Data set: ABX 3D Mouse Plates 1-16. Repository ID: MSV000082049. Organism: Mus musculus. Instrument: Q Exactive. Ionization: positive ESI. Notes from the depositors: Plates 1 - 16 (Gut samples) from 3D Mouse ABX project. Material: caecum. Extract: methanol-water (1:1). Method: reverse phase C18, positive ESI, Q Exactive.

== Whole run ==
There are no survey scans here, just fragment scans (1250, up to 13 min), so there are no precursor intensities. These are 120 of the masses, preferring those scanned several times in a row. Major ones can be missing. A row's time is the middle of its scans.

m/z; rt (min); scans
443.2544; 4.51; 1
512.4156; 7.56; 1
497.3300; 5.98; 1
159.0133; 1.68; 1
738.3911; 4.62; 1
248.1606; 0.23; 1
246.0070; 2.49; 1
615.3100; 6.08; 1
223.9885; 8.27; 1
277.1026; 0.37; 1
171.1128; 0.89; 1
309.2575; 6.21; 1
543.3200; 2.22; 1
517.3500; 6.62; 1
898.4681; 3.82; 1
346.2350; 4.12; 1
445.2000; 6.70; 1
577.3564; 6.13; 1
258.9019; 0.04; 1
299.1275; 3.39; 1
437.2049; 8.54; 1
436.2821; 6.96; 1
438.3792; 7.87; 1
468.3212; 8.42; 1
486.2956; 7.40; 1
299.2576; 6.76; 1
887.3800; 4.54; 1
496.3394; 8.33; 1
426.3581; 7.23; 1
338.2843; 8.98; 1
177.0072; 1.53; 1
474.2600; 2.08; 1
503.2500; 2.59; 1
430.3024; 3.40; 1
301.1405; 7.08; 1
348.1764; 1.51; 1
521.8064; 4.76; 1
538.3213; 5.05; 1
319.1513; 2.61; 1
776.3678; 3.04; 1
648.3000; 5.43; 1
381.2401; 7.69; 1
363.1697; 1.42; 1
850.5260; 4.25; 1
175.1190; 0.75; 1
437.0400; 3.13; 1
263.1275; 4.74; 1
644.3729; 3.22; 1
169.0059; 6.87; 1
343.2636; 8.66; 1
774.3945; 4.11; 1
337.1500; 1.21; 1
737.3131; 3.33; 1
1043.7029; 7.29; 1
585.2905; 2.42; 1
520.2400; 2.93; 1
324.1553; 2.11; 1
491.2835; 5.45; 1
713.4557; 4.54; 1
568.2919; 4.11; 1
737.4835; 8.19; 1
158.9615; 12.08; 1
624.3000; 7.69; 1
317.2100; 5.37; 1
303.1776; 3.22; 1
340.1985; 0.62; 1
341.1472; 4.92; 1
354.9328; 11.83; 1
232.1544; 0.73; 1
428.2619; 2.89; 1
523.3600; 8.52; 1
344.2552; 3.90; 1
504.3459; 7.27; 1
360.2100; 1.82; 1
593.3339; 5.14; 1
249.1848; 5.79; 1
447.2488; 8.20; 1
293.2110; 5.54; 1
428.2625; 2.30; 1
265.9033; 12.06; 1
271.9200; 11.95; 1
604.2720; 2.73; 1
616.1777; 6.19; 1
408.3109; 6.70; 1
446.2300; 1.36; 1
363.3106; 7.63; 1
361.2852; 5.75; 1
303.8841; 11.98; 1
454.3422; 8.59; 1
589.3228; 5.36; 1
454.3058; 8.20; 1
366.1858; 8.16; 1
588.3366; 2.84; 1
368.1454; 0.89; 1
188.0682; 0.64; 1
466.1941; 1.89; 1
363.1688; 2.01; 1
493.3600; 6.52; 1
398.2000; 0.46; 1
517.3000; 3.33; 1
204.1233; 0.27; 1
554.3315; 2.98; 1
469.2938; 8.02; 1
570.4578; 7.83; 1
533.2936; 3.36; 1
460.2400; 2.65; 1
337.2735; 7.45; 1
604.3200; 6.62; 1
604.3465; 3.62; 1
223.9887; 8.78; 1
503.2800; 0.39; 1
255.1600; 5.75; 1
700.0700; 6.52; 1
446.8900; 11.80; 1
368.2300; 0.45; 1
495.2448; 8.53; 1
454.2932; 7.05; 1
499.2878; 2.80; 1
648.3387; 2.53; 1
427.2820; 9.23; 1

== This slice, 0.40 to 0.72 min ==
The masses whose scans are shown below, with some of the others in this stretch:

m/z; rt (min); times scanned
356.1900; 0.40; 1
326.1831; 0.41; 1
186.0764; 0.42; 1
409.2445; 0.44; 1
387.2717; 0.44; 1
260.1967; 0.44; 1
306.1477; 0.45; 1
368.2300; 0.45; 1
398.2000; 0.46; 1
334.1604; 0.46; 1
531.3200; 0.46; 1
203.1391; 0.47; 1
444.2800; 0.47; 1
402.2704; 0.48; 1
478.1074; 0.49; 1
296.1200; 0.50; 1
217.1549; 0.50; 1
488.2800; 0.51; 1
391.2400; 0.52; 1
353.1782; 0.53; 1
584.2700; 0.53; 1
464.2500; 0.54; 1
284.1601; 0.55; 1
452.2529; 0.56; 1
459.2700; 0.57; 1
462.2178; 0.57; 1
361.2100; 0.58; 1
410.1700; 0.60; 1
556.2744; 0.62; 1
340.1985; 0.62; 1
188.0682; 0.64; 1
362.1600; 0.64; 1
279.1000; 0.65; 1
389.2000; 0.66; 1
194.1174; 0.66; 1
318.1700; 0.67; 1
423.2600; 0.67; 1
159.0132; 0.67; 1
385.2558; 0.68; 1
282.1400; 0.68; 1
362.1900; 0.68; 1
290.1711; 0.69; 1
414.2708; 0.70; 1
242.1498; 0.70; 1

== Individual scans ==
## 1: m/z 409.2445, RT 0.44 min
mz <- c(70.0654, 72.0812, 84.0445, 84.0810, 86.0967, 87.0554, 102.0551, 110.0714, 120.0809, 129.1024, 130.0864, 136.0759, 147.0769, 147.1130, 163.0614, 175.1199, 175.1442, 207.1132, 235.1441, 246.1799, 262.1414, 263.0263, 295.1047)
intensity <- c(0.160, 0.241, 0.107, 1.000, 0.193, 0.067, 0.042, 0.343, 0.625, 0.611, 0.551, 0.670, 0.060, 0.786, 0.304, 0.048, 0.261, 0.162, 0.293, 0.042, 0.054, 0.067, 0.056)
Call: Likely formula C20H32N4O5 ([M+H]+, ion C20H33N4O5+). (p = 0.92). Likely class: Polypeptides.
Annotated peaks: m/z 70.0654 C4H8N+; m/z 72.0812 C4H10N+; m/z 84.0445 C4H6NO+; m/z 84.0810 C5H10N+; m/z 86.0967 C5H12N+; m/z 87.0554 C3H7N2O+; m/z 102.0551 C4H8NO2+; m/z 110.0714 C5H8N3+; m/z 120.0809 C8H10N+; m/z 130.0864 C6H12NO2+; m/z 136.0759 C8H10NO+; m/z 147.0769 C5H11N2O3+; m/z 147.1130 C6H15N2O2+; m/z 163.0614 C7H7N4O+; m/z 175.1199 C6H15N4O2+; m/z 175.1442 C8H19N2O2+; m/z 207.1132 C11H15N2O2+; m/z 235.1441 C13H19N2O2+ (C7H14N2O3 lost); m/z 295.1047 C12H15N4O5+ (C8H18 lost)

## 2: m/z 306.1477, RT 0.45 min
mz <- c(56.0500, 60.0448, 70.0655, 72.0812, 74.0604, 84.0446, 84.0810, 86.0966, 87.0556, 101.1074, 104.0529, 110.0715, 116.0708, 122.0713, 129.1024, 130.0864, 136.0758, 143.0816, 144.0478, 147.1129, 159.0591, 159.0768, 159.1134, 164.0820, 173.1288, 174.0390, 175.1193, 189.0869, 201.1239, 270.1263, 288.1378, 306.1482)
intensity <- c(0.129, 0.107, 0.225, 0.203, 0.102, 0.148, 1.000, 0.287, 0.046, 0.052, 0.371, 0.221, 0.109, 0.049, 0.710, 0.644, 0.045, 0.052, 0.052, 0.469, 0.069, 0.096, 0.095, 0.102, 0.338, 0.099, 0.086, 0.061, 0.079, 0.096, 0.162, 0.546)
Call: Likely formula C12H23N3O4S ([M+H]+, ion C12H24N3O4S+). (p = 0.97).
Structure candidates for C12H23N3O4S [M+H]+, most likely first: 0.20 CSCCC(NC=O)C(=O)NC(CCCCN)C(=O)O (in silico); 0.80 other
Annotated peaks: m/z 56.0500 C3H6N+; m/z 60.0448 C2H6NO+; m/z 70.0655 C4H8N+; m/z 72.0812 C4H10N+; m/z 74.0604 C3H8NO+; m/z 84.0446 C4H6NO+; m/z 84.0810 C5H10N+; m/z 86.0966 C5H12N+; m/z 87.0556 C3H7N2O+; m/z 101.1074 C5H13N2+; m/z 104.0529 C4H10NS+; m/z 110.0715 C5H8N3+ (C7H16O4S lost); m/z 116.0708 C5H10NO2+ (C7H14N2O2S lost); m/z 122.0713 C6H8N3+; m/z 130.0864 C6H12NO2+ (C6H12N2O2S lost); m/z 136.0758 C8H10NO+; m/z 143.0816 C6H11N2O2+ (C6H13NO2S lost); m/z 144.0478 C6H10NOS+ (C6H14N2O3 lost); m/z 147.1129 C6H15N2O2+ (C6H9NO2S lost); m/z 159.0591 C6H11N2OS+ (C6H13NO3 lost); m/z 159.0768 C6H11N2O3+ (C6H13NOS lost); m/z 159.1134 C7H15N2O2+ (C5H9NO2S lost); m/z 164.0820 C8H10N3O+; m/z 173.1288 C8H17N2O2+ (C4H7NO2S lost); m/z 189.0869 C7H13N2O4+ (C5H11NS lost); m/z 201.1239 C9H17N2O3+ (C3H7NOS lost); m/z 288.1378 C12H22N3O3S+ (H2O lost); m/z 306.1482 C12H24N3O4S+ precursor

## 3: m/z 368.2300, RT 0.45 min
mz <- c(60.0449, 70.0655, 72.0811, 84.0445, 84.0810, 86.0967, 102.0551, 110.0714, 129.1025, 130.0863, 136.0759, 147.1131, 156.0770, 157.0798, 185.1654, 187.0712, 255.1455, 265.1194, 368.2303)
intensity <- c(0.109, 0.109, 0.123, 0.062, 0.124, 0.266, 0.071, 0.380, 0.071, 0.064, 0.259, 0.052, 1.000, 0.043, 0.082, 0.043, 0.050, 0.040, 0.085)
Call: Likely formula C17H29N5O4 ([M+H]+, ion C17H30N5O4+). (p = 0.97).
Annotated peaks: m/z 60.0449 C2H6NO+; m/z 70.0655 C4H8N+; m/z 72.0811 C4H10N+; m/z 84.0445 C4H6NO+; m/z 84.0810 C5H10N+; m/z 86.0967 C5H12N+; m/z 102.0551 C4H8NO2+; m/z 110.0714 C5H8N3+; m/z 130.0863 C6H12NO2+; m/z 136.0759 C8H10NO+; m/z 147.1131 C6H15N2O2+; m/z 156.0770 C6H10N3O2+; m/z 185.1654 C10H21N2O+ (C7H9N3O3 lost); m/z 187.0712 C7H11N2O4+ (C10H19N3 lost); m/z 255.1455 C11H19N4O3+ (C6H11NO lost); m/z 265.1194 C13H17N2O4+ (C4H13N3 lost); m/z 368.2303 C17H30N5O4+ precursor

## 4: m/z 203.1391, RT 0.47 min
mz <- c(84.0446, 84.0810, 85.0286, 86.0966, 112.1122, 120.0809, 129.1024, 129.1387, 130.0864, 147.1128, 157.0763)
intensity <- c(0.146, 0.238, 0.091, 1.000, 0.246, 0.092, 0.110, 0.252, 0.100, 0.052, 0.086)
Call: The ion is C9H19N2O3+. (p = 1.00).
Annotated peaks: m/z 84.0446 C4H6NO+ (C5H13NO2 lost); m/z 84.0810 C5H10N+ (C4H9NO3 lost); m/z 85.0286 C4H5O2+ (C5H14N2O lost); m/z 86.0966 C5H12N+ (C4H7NO3 lost); m/z 112.1122 C7H14N+ (C2H5NO3 lost); m/z 120.0809 C8H10N+; m/z 129.1387 C7H17N2+ (C2H2O3 lost); m/z 130.0864 C6H12NO2+ (C3H7NO lost); m/z 147.1128 C6H15N2O2+ (C3H4O lost)

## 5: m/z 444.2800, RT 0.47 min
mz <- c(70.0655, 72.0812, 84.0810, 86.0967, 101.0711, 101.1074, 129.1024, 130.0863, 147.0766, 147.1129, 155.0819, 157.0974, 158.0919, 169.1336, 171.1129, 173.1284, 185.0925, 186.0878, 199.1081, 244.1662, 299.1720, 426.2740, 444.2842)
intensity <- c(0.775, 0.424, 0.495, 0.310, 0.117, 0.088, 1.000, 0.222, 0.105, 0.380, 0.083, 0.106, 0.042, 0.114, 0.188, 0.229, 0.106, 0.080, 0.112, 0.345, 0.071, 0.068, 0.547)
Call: Likely formula C20H37N5O6 ([M+H]+, ion C20H38N5O6+). (p = 0.94).
Annotated peaks: m/z 70.0655 C4H8N+; m/z 72.0812 C4H10N+; m/z 84.0810 C5H10N+; m/z 86.0967 C5H12N+; m/z 101.0711 C4H9N2O+; m/z 101.1074 C5H13N2+; m/z 130.0863 C6H12NO2+; m/z 147.0766 C5H11N2O3+; m/z 147.1129 C6H15N2O2+; m/z 155.0819 C7H11N2O2+; m/z 157.0974 C7H13N2O2+; m/z 158.0919 C6H12N3O2+; m/z 169.1336 C9H17N2O+; m/z 171.1129 C8H15N2O2+; m/z 173.1284 C8H17N2O2+; m/z 185.0925 C8H13N2O3+; m/z 186.0878 C7H12N3O3+; m/z 199.1081 C9H15N2O3+; m/z 244.1662 C11H22N3O3+; m/z 299.1720 C13H23N4O4+ (C7H15NO2 lost); m/z 444.2842 C20H38N5O6+ precursor

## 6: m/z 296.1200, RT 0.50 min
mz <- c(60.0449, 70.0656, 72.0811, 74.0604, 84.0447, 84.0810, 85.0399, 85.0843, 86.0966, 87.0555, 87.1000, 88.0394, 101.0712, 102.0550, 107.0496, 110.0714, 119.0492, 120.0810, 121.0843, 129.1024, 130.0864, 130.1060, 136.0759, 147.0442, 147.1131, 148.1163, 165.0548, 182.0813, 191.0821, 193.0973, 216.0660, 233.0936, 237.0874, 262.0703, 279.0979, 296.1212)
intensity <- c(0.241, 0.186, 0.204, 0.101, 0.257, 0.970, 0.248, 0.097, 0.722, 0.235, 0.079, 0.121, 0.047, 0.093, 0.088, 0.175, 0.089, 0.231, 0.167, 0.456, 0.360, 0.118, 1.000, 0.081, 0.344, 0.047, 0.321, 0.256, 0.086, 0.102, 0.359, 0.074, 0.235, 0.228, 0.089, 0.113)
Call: Fragments with one fitting formula: 147.1131 C6H15N2O2+, 136.0759 C8H10NO+, 130.0864 C6H12NO2+, 110.0714 C5H8N3+, 102.0550 C4H8NO2+, 88.0394 C3H6NO2+, 87.0555 C3H7N2O+, 86.0966 C5H12N+, 85.0399 C3H5N2O+, 84.0810 C5H10N+, 84.0447 C4H6NO+, 74.0604 C3H8NO+, 72.0811 C4H10N+, 70.0656 C4H8N+, 60.0449 C2H6NO+. Candidate ion formulas, none certain: C8H18N5O7+, score 0.12. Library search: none.

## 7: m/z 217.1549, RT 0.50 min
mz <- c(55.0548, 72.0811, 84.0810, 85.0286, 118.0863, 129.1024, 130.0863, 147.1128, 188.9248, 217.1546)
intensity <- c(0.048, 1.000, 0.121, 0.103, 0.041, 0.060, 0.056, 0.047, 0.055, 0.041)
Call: Likely formula C10H20N2O3 ([M+H]+, ion C10H21N2O3+). (p = 1.00).
Structure candidates for C10H20N2O3 [M+H]+, most likely first: 0.18 Valylvaline, CC(C)C(N)C(=O)NC(C(=O)O)C(C)C; 0.04 2-(2-aminopentanoylamino)-3-methylbutanoic acid, CCCC(N)C(=O)NC(C(=O)O)C(C)C; 0.78 other
Annotated peaks: m/z 55.0548 C4H7+ (C6H14N2O3 lost); m/z 72.0811 C4H10N+ (C6H11NO3 lost); m/z 84.0810 C5H10N+ (C5H11NO3 lost); m/z 85.0286 C4H5O2+ (C6H16N2O lost); m/z 118.0863 C5H12NO2+ (C5H9NO lost); m/z 130.0863 C6H12NO2+ (C4H9NO lost); m/z 147.1128 C6H15N2O2+ (C4H6O lost); m/z 217.1546 C10H21N2O3+ precursor

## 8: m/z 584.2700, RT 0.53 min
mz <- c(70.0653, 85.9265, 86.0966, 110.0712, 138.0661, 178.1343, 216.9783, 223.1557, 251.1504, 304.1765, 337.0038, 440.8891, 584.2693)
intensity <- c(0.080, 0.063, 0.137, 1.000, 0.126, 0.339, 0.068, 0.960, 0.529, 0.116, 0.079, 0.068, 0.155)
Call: Fragments with one fitting formula: 138.0661 C6H8N3O+, 110.0712 C5H8N3+, 86.0966 C5H12N+, 70.0653 C4H8N+. Formula: undetermined. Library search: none.

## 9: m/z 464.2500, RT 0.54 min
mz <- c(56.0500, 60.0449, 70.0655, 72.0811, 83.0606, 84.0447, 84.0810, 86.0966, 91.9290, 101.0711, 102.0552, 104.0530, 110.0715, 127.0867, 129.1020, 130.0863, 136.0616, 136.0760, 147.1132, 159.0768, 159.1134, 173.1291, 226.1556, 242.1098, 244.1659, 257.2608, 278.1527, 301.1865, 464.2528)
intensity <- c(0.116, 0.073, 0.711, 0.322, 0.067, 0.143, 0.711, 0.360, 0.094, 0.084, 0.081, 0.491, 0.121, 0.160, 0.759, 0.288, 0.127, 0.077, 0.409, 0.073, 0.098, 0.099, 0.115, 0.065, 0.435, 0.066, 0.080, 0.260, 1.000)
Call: Best ion formula, uncertain: C22H34N5O6+. (p = 0.54).
Annotated peaks: m/z 56.0500 C3H6N+; m/z 60.0449 C2H6NO+; m/z 70.0655 C4H8N+; m/z 72.0811 C4H10N+; m/z 83.0606 C4H7N2+; m/z 84.0447 C4H6NO+; m/z 84.0810 C5H10N+; m/z 86.0966 C5H12N+; m/z 101.0711 C4H9N2O+; m/z 102.0552 C4H8NO2+; m/z 110.0715 C5H8N3+; m/z 127.0867 C6H11N2O+; m/z 130.0863 C6H12NO2+; m/z 136.0616 C5H6N5+; m/z 136.0760 C8H10NO+; m/z 147.1132 C6H15N2O2+; m/z 159.0768 C6H11N2O3+; m/z 159.1134 C7H15N2O2+; m/z 173.1291 C8H17N2O2+; m/z 226.1556 C11H20N3O2+; m/z 242.1098 C5H16N5O6+; m/z 244.1659 C11H22N3O3+; m/z 301.1865 C13H25N4O4+ (C9H9NO2 lost); m/z 464.2528 C22H34N5O6+ precursor

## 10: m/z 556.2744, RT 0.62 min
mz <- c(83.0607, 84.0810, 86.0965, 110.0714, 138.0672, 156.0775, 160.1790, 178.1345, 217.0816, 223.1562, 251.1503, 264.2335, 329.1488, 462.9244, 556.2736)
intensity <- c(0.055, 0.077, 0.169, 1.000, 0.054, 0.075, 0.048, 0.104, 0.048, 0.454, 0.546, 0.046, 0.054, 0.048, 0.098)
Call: Likely formula C23H37N7O9 ([M+H]+, ion C23H38N7O9+). (p = 0.97).
Annotated peaks: m/z 83.0607 C4H7N2+; m/z 84.0810 C5H10N+; m/z 86.0965 C5H12N+; m/z 110.0714 C5H8N3+; m/z 138.0672 C6H8N3O+; m/z 156.0775 C6H10N3O2+; m/z 178.1345 C10H16N3+; m/z 217.0816 C8H13N2O5+; m/z 223.1562 C11H19N4O+; m/z 251.1503 C12H19N4O2+; m/z 264.2335 C17H30NO+; m/z 556.2736 C23H38N7O9+ precursor

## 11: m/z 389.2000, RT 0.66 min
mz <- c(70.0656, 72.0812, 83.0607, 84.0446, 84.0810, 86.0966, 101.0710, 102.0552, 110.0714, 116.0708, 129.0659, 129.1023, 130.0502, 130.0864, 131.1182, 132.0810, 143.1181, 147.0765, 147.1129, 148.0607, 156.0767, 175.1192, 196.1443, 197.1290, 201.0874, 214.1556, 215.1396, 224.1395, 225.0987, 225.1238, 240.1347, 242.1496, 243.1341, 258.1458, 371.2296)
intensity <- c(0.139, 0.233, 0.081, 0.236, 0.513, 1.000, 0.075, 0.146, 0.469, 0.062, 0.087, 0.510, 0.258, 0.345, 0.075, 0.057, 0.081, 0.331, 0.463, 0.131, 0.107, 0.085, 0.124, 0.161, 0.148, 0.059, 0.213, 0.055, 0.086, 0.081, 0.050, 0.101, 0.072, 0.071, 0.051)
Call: Fragments with one fitting formula: 156.0767 C6H10N3O2+, 148.0607 C5H10NO4+, 147.1129 C6H15N2O2+, 147.0765 C5H11N2O3+, 143.1181 C7H15N2O+, 132.0810 C9H10N+, 131.1182 C6H15N2O+, 130.0864 C6H12NO2+, 130.0502 C5H8NO3+, 129.0659 C5H9N2O2+, 116.0708 C5H10NO2+, 110.0714 C5H8N3+, 102.0552 C4H8NO2+, 101.0710 C4H9N2O+, 86.0966 C5H12N+, 84.0810 C5H10N+, 84.0446 C4H6NO+, 83.0607 C4H7N2+, 72.0812 C4H10N+, 70.0656 C4H8N+. Formula: undetermined. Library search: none.

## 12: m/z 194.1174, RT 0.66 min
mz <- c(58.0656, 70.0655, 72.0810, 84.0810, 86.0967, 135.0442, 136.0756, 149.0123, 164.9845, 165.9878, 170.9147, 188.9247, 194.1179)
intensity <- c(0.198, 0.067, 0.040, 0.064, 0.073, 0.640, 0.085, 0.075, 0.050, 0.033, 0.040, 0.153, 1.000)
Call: [M]+ of C11H16NO2; a weak lead is (4-carboxyphenyl)methyl-trimethylazanium, C[N+](C)(C)Cc1ccc(C(=O)O)cc1 or something close to it. (p = 0.51).
Structure candidates for C11H16NO2 [M]+, most likely first: 0.40 (4-carboxyphenyl)methyl-trimethylazanium, C[N+](C)(C)Cc1ccc(C(=O)O)cc1; 0.03 (3-carboxyphenyl)methyl-trimethylazanium, C[N+](C)(C)Cc1cccc(C(=O)O)c1; 0.57 other
Annotated peaks: m/z 58.0656 C3H8N+ (C8H8O2 lost); m/z 70.0655 C4H8N+ (C7H8O2 lost); m/z 72.0810 C4H10N+ (C7H6O2 lost); m/z 84.0810 C5H10N+ (C6H6O2 lost); m/z 86.0967 C5H12N+ (C6H4O2 lost); m/z 135.0442 C8H7O2+ (C3H9N lost); m/z 136.0756 C8H10NO+ (C3H6O lost); m/z 194.1179 C11H16NO2+ precursor

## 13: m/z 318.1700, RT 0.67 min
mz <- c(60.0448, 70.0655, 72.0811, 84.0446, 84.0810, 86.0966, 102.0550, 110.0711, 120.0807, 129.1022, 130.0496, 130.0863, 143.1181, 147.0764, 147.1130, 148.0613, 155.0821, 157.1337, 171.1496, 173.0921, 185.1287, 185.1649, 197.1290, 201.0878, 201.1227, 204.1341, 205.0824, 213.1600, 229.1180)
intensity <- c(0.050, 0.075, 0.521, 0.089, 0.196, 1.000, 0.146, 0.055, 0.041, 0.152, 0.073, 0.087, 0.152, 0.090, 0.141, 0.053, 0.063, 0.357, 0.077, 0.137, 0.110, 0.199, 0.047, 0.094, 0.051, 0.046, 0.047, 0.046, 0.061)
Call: Fragments with one fitting formula: 171.1496 C9H19N2O+, 157.1337 C8H17N2O+, 155.0821 C7H11N2O2+, 147.1130 C6H15N2O2+, 143.1181 C7H15N2O+, 130.0863 C6H12NO2+, 130.0496 C5H8NO3+, 110.0711 C5H8N3+, 102.0550 C4H8NO2+, 86.0966 C5H12N+, 84.0810 C5H10N+, 84.0446 C4H6NO+, 72.0811 C4H10N+, 70.0655 C4H8N+, 60.0448 C2H6NO+. Formula: undetermined. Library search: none.

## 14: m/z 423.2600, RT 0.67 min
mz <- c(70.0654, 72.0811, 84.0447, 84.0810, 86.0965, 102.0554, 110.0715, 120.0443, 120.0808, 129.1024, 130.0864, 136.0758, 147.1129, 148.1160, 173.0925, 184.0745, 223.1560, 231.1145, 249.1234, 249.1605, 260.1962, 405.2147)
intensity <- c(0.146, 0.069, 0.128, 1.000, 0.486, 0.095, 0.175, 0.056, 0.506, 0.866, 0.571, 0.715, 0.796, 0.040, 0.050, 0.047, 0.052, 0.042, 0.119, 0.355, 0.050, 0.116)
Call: Likely formula C21H34N4O5 ([M+H]+, ion C21H35N4O5+). (p = 0.95). Likely class: Polypeptides.
Structure candidates for C21H34N4O5 [M+H]+, most likely first: 0.18 tyrosylleucyllysine, CC(C)CC(NC(=O)C(N)Cc1ccc(O)cc1)C(=O)NC(CCCCN)C(=O)O; 0.04 tyrosylisoleucyllysine, CCC(C)C(NC(=O)C(N)Cc1ccc(O)cc1)C(=O)NC(CCCCN)C(=O)O; 0.78 other
Annotated peaks: m/z 70.0654 C4H8N+; m/z 72.0811 C4H10N+; m/z 84.0447 C4H6NO+; m/z 84.0810 C5H10N+; m/z 86.0965 C5H12N+; m/z 102.0554 C4H8NO2+; m/z 110.0715 C5H8N3+; m/z 120.0443 C7H6NO+; m/z 120.0808 C8H10N+; m/z 130.0864 C6H12NO2+; m/z 136.0758 C8H10NO+; m/z 147.1129 C6H15N2O2+; m/z 173.0925 C7H13N2O3+; m/z 223.1560 C11H19N4O+; m/z 249.1234 C13H17N2O3+ (C8H18N2O2 lost); m/z 249.1605 C14H21N2O2+ (C7H14N2O3 lost)

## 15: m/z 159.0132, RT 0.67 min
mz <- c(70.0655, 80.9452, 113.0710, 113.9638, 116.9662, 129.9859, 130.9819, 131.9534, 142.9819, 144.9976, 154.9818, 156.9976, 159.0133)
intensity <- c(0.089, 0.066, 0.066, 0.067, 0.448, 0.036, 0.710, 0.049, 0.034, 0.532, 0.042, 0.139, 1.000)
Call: Likely inorganic or metal-containing ion. (p = 0.80)

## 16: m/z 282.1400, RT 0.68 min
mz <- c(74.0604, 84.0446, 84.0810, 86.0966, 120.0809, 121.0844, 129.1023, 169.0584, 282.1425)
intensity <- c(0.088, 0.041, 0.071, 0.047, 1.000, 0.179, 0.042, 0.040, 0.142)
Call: Fragments with one fitting formula: 74.0604 C3H8NO+. Formula: undetermined. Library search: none.

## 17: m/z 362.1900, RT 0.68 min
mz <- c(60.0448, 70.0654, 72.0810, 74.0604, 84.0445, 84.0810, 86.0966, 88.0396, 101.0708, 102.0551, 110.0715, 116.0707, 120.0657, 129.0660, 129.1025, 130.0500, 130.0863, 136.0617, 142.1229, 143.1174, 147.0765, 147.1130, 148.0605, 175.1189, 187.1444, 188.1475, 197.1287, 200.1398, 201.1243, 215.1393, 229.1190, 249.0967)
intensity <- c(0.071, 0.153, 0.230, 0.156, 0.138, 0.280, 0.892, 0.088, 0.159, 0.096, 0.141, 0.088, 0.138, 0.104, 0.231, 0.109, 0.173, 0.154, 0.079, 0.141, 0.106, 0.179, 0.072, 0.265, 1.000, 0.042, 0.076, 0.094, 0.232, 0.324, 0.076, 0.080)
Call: Fragments with one fitting formula: 148.0605 C5H10NO4+, 147.1130 C6H15N2O2+, 147.0765 C5H11N2O3+, 142.1229 C8H16NO+, 136.0617 C5H6N5+, 130.0863 C6H12NO2+, 130.0500 C5H8NO3+, 129.0660 C5H9N2O2+, 120.0657 C4H10NO3+, 116.0707 C5H10NO2+, 110.0715 C5H8N3+, 102.0551 C4H8NO2+, 101.0708 C4H9N2O+, 88.0396 C3H6NO2+, 86.0966 C5H12N+, 84.0810 C5H10N+, 84.0445 C4H6NO+, 74.0604 C3H8NO+, 72.0810 C4H10N+, 70.0654 C4H8N+, 60.0448 C2H6NO+. Formula: undetermined. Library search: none.

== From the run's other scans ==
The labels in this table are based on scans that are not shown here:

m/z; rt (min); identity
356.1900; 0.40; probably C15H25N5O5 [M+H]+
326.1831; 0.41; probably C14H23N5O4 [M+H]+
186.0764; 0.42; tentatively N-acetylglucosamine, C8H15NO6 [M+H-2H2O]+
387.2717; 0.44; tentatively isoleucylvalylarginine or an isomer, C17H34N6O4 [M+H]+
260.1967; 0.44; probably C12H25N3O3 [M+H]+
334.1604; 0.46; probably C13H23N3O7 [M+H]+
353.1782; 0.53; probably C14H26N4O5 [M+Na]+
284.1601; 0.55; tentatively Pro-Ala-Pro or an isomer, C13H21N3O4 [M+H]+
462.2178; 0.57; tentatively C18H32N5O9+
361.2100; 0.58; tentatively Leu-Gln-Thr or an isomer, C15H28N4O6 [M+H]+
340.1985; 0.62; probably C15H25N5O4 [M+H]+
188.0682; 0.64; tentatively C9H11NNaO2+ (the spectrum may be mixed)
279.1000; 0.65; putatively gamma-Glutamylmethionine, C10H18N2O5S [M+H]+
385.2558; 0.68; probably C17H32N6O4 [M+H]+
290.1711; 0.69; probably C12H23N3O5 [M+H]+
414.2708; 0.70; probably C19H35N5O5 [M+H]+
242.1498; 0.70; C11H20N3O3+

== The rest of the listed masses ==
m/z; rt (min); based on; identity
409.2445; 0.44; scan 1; probably C20H32N4O5 [M+H]+
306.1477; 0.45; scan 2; probably C12H23N3O4S [M+H]+
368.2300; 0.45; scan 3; probably C17H29N5O4 [M+H]+
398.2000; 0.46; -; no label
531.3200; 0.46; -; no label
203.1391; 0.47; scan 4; C9H19N2O3+
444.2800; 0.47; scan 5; probably C20H37N5O6 [M+H]+
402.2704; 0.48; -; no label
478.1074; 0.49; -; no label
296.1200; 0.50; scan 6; no label
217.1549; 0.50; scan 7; probably C10H20N2O3 [M+H]+
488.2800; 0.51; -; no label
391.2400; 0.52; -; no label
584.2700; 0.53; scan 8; no label
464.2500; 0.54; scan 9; tentatively C22H34N5O6+
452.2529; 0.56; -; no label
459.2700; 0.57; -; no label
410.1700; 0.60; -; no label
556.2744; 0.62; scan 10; probably C23H37N7O9 [M+H]+
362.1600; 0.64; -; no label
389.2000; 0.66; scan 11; no label
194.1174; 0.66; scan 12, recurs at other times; tentatively (4-carboxyphenyl)methyl-trimethylazanium or an isomer, C11H16NO2 [M]+, usually a lab contaminant (perhaps background, or a peak's tail)
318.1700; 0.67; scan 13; no label
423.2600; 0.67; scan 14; probably C21H34N4O5 [M+H]+
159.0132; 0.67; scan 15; probably an inorganic or metal-containing ion
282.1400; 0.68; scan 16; no label
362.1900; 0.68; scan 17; no label